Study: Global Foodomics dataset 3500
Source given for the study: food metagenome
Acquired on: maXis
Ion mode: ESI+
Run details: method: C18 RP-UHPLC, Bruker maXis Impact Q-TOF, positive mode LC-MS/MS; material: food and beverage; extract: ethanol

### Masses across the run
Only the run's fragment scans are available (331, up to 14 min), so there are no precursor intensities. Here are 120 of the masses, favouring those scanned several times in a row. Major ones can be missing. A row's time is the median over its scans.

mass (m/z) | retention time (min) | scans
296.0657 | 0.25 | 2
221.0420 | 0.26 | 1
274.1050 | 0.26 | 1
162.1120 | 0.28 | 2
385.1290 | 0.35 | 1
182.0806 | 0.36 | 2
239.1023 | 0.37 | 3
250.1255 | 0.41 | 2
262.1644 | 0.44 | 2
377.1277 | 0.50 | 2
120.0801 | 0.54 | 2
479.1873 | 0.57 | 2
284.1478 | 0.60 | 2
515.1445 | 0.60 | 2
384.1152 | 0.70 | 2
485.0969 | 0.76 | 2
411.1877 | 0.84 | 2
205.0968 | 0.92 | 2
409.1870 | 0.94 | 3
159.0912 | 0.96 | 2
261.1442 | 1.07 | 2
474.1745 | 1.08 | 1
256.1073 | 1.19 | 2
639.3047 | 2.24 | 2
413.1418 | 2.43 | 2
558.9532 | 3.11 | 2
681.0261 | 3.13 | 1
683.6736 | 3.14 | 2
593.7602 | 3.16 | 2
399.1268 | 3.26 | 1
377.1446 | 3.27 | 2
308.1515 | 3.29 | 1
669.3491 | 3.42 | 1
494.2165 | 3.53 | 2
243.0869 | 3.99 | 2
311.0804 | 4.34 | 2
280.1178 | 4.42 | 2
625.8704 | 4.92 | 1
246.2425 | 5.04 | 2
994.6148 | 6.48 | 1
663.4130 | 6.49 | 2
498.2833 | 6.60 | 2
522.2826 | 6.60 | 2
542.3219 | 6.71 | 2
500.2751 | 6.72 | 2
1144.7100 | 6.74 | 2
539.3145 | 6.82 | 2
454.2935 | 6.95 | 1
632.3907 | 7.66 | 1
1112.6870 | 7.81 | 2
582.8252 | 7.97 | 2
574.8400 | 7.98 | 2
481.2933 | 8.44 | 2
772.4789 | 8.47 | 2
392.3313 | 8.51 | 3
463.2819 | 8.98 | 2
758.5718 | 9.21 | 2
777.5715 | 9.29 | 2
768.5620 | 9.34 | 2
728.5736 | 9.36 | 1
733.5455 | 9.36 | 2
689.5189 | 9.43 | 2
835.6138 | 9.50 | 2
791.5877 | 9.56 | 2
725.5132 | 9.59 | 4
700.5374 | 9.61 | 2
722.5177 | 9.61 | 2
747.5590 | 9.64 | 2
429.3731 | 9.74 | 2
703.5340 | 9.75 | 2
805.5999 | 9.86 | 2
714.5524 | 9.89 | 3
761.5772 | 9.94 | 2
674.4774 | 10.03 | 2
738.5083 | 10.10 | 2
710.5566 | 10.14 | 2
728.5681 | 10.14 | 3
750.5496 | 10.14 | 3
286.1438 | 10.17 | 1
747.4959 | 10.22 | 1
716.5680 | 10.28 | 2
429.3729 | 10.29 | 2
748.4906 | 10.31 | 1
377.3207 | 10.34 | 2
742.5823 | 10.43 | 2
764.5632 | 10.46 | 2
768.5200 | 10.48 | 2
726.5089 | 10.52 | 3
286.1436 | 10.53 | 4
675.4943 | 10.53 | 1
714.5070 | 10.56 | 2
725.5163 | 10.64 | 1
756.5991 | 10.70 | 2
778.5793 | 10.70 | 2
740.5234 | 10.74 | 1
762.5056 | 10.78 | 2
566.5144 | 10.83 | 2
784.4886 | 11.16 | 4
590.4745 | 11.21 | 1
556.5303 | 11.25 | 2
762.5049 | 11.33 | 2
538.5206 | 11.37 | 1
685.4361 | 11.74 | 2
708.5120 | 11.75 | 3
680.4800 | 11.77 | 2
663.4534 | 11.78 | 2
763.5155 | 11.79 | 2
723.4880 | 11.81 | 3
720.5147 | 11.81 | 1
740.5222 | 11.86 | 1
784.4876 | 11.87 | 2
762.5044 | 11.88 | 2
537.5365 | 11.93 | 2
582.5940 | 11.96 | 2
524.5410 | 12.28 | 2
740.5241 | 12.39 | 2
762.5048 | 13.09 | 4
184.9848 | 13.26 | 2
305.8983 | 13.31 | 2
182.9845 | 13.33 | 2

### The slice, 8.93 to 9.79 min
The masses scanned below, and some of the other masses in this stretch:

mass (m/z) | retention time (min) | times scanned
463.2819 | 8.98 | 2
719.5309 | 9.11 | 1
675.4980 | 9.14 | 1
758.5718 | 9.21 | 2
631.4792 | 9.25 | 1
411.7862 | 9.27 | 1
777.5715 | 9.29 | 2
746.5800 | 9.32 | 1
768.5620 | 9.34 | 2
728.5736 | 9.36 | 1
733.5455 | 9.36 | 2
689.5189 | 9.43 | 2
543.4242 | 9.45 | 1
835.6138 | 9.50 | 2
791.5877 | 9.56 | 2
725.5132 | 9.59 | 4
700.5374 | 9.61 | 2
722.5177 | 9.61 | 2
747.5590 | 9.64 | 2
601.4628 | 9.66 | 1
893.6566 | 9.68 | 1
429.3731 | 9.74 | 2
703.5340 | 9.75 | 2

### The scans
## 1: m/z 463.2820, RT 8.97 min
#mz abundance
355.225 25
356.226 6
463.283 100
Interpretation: Ion C28H40NaO4+, likely [M+Na]+ of C28H40O4; structure open. (p = 0.76).
Ranked candidates for C28H40O4 [M+Na]+:
- Jiangxienone, CC(C)C(C)C=CC(C)C1CCC2C(=CC(=O)OC3(C)CCC=CC3=O)C(=O)CCC21C 0.48
- not listed 0.52

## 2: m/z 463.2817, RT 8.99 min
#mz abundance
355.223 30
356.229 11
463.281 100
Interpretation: Ion C28H40NaO4+, likely [M+Na]+ of C28H40O4; structure open. (p = 0.76).
Ranked candidates for C28H40O4 [M+Na]+:
- Jiangxienone, CC(C)C(C)C=CC(C)C1CCC2C(=CC(=O)OC3(C)CCC=CC3=O)C(=O)CCC21C 0.48
- not listed 0.52

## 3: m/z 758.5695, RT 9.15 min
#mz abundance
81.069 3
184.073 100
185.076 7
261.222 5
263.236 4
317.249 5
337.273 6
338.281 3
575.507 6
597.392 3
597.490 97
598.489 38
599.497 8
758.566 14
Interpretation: Lipid: PC 34:2 (C42H80NO8P, [M+H]+).
Peak assignments:
- m/z 758.566 C42H81NO8P+ precursor
- m/z 598.489 C35H69NO4P+
- m/z 597.490 C39H65O4+
- m/z 337.273 C21H37O3+
- m/z 263.236 C18H31O+
- m/z 261.222 C18H29O+
- m/z 184.073 C5H15NO4P+

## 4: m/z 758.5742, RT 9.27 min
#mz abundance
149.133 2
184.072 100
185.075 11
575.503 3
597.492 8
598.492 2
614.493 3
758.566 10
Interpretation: Lipid PC 34:2 (C42H80NO8P, [M+H]+); chains and positions are not fixed. (p = 0.96).
Peak assignments:
- m/z 758.566 C42H81NO8P+ precursor
- m/z 184.072 C5H15NO4P+

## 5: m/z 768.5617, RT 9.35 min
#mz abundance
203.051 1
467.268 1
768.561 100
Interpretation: Probably HexCer 35:1;O4, C41H79NO10, as [M+Na]+. This ion alone may not settle the call. (p = 0.87).
Peak assignments:
- m/z 768.561 C41H79NNaO10+ precursor
- m/z 203.051 C6H12NaO6+

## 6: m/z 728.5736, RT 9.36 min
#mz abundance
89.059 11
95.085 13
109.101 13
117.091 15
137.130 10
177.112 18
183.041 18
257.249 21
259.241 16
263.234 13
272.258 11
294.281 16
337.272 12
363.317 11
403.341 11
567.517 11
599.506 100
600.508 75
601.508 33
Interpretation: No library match. No formula scored well. By mass alone: 109.101 C8H13+, 95.085 C7H11+, 89.059 C4H9O2+.

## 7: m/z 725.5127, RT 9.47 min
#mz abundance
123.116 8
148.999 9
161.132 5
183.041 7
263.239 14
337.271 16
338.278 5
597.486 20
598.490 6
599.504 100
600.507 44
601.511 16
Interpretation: Ion C41H74O8P+, likely [M+H]+ of C41H73O8P; structure open. (p = 0.96).
Peak assignments:
- m/z 599.504 C39H67O4+
- m/z 337.271 C21H37O3+
- m/z 183.041 C5H12O5P+
- m/z 161.132 C12H17+
- m/z 148.999 C4H6O4P+
- m/z 123.116 C9H15+

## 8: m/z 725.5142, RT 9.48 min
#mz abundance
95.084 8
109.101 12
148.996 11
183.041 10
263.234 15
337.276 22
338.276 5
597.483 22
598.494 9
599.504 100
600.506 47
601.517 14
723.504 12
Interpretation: Ion C41H74O8P+, likely [M+H]+ of C41H73O8P; structure open. (p = 0.96).
Peak assignments:
- m/z 601.517 C39H69O4+
- m/z 599.504 C39H67O4+
- m/z 263.234 C18H31O+
- m/z 109.101 C8H13+
- m/z 95.084 C7H11+

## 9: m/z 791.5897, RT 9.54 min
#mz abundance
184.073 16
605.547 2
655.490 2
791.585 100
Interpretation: Probably PC 34:2;O, C42H80NO9P, as [M+NH4]+. (p = 0.79).
Peak assignments:
- m/z 791.585 C42H84N2O9P+ precursor
- m/z 184.073 C5H15NO4P+

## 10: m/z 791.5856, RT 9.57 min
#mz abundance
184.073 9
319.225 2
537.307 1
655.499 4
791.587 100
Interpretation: Probably PC 34:2;O, C42H80NO9P, as [M+NH4]+. This scan alone may not settle the call. (p = 0.73).
Peak assignments:
- m/z 791.587 C42H84N2O9P+ precursor
- m/z 319.225 C20H31O3+

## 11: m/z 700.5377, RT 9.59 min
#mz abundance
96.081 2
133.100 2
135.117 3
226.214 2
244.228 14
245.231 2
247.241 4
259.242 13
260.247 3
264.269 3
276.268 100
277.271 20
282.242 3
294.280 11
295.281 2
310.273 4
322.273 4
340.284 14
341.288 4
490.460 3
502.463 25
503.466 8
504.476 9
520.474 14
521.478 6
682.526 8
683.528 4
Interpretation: Lipid HexCer 33:2;O3 (C39H73NO9, [M+H]+); chains and positions are not fixed. (p = 0.94).
Peak assignments:
- m/z 682.526 C39H72NO8+ (loss of H2O)
- m/z 520.474 C33H62NO3+
- m/z 504.476 C33H62NO2+
- m/z 502.463 C33H60NO2+
- m/z 340.284 C20H38NO3+
- m/z 310.273 C19H36NO2+
- m/z 294.280 C19H36NO+
- m/z 276.268 C19H34N+
- m/z 259.242 C19H31+
- m/z 244.228 C14H30NO2+

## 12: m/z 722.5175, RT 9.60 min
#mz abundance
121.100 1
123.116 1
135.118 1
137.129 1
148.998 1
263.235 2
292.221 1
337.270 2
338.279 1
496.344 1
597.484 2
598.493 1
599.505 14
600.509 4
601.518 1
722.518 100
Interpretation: Appears at about the same time as scan 11, and together they fit one molecule, C39H73NO9, as [M+H]+ there and [M+Na]+ here. Without that clue: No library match. Candidate ion formulas, none certain: C39H73NNaO9+ 0.20.

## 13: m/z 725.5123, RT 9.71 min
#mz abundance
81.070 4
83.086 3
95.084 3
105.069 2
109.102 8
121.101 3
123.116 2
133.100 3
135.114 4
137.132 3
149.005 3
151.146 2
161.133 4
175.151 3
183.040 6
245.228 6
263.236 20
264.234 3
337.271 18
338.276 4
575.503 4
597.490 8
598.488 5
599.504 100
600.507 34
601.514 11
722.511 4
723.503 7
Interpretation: Ion C41H74O8P+, likely [M+H]+ of C41H73O8P; structure open. (p = 0.97).
Peak assignments:
- m/z 601.514 C39H69O4+
- m/z 599.504 C39H67O4+
- m/z 597.490 C39H65O4+
- m/z 337.271 C21H37O3+
- m/z 263.236 C18H31O+
- m/z 245.228 C18H29+
- m/z 183.040 C5H12O5P+
- m/z 109.102 C8H13+

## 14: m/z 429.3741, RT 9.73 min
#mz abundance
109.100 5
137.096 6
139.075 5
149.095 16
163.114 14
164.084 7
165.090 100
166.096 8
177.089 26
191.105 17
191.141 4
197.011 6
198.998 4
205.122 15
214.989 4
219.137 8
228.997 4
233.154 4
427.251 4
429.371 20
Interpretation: The ion is C29H49O2+. (p = 0.98). Class: Prenol lipids.
Ranked candidates for C29H48O2 [M+H]+:
- Cc1c(C)c2c(c(C)c1O)CCC(C)(C=CCC(C)CCCC(C)CCCC(C)C)O2 0.26
- not listed 0.74
Peak assignments:
- m/z 429.371 C29H49O2+ precursor
- m/z 233.154 C15H21O2+
- m/z 219.137 C14H19O2+
- m/z 205.122 C13H17O2+
- m/z 191.141 C13H19O+
- m/z 191.105 C12H15O2+
- m/z 177.089 C11H13O2+
- m/z 165.090 C10H13O2+
- m/z 149.095 C10H13O+
- m/z 139.075 C8H11O2+
- m/z 137.096 C9H13O+
- m/z 109.100 C8H13+

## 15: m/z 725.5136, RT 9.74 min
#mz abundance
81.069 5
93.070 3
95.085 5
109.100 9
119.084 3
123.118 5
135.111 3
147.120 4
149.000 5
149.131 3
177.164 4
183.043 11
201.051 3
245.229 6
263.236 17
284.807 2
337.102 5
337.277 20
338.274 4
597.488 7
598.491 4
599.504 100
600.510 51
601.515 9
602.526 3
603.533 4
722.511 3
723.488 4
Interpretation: Ion C41H74O8P+, likely [M+H]+ of C41H73O8P; structure open. (p = 0.97).
Peak assignments:
- m/z 603.533 C39H71O4+
- m/z 599.504 C39H67O4+
- m/z 263.236 C18H31O+
- m/z 183.043 C12H7O2+
- m/z 149.000 C4H6O4P+
- m/z 109.100 C8H13+
- m/z 95.085 C7H11+
- m/z 81.069 C6H9+

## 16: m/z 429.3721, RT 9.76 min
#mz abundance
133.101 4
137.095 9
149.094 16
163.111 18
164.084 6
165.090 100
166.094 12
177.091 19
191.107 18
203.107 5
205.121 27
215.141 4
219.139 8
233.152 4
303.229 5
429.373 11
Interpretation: The ion is C29H49O2+. (p = 0.98). Class: Prenol lipids.
Ranked candidates for C29H48O2 [M+H]+:
- Cc1c(C)c2c(c(C)c1O)CCC(C)(C=CCC(C)CCCC(C)CCCC(C)C)O2 0.26
- not listed 0.74
Peak assignments:
- m/z 429.373 C29H49O2+ precursor
- m/z 303.229 C20H31O2+
- m/z 205.121 C13H17O2+
- m/z 203.107 C13H15O2+
- m/z 191.107 C12H15O2+
- m/z 177.091 C11H13O2+
- m/z 165.090 C10H13O2+
- m/z 163.111 C11H15O+
- m/z 137.095 C9H13O+

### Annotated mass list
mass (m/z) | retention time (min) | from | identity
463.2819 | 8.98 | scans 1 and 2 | probably C28H40O4 [M+Na]+
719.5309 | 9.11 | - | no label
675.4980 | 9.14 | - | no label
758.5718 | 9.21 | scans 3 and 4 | PC 34:2, C42H80NO8P [M+H]+
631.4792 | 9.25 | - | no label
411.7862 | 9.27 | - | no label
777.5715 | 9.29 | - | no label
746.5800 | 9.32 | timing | probably [M+H]+ of the molecule that gives 768.5620 (likely HexCer 35:1;O4)
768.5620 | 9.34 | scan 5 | likely HexCer 35:1;O4, C41H79NO10 [M+Na]+
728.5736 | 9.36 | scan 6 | no label
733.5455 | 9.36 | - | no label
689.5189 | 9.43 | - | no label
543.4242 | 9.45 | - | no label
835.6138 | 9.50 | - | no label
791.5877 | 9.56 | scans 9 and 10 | likely PC 34:2;O, C42H80NO9P [M+NH4]+
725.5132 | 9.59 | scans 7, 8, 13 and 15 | probably C41H73O8P [M+H]+
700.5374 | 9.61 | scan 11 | HexCer 33:2;O3, C39H73NO9 [M+H]+
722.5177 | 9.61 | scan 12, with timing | probably [M+Na]+ of the molecule that gives 700.5374 (HexCer 33:2;O3)
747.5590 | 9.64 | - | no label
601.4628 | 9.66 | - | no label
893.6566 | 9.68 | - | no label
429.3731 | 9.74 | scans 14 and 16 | C29H49O2+
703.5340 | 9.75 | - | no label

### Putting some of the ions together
- At 9.34 min, 2 masses probably come from one molecule, likely HexCer 35:1;O4 (C41H79NO10): 768.5620 [M+Na]+ and 746.5800 [M+H]+.
- At 9.61 min, 2 masses probably come from one molecule, HexCer 33:2;O3 (C39H73NO9): 700.5374 [M+H]+ and 722.5177 [M+Na]+.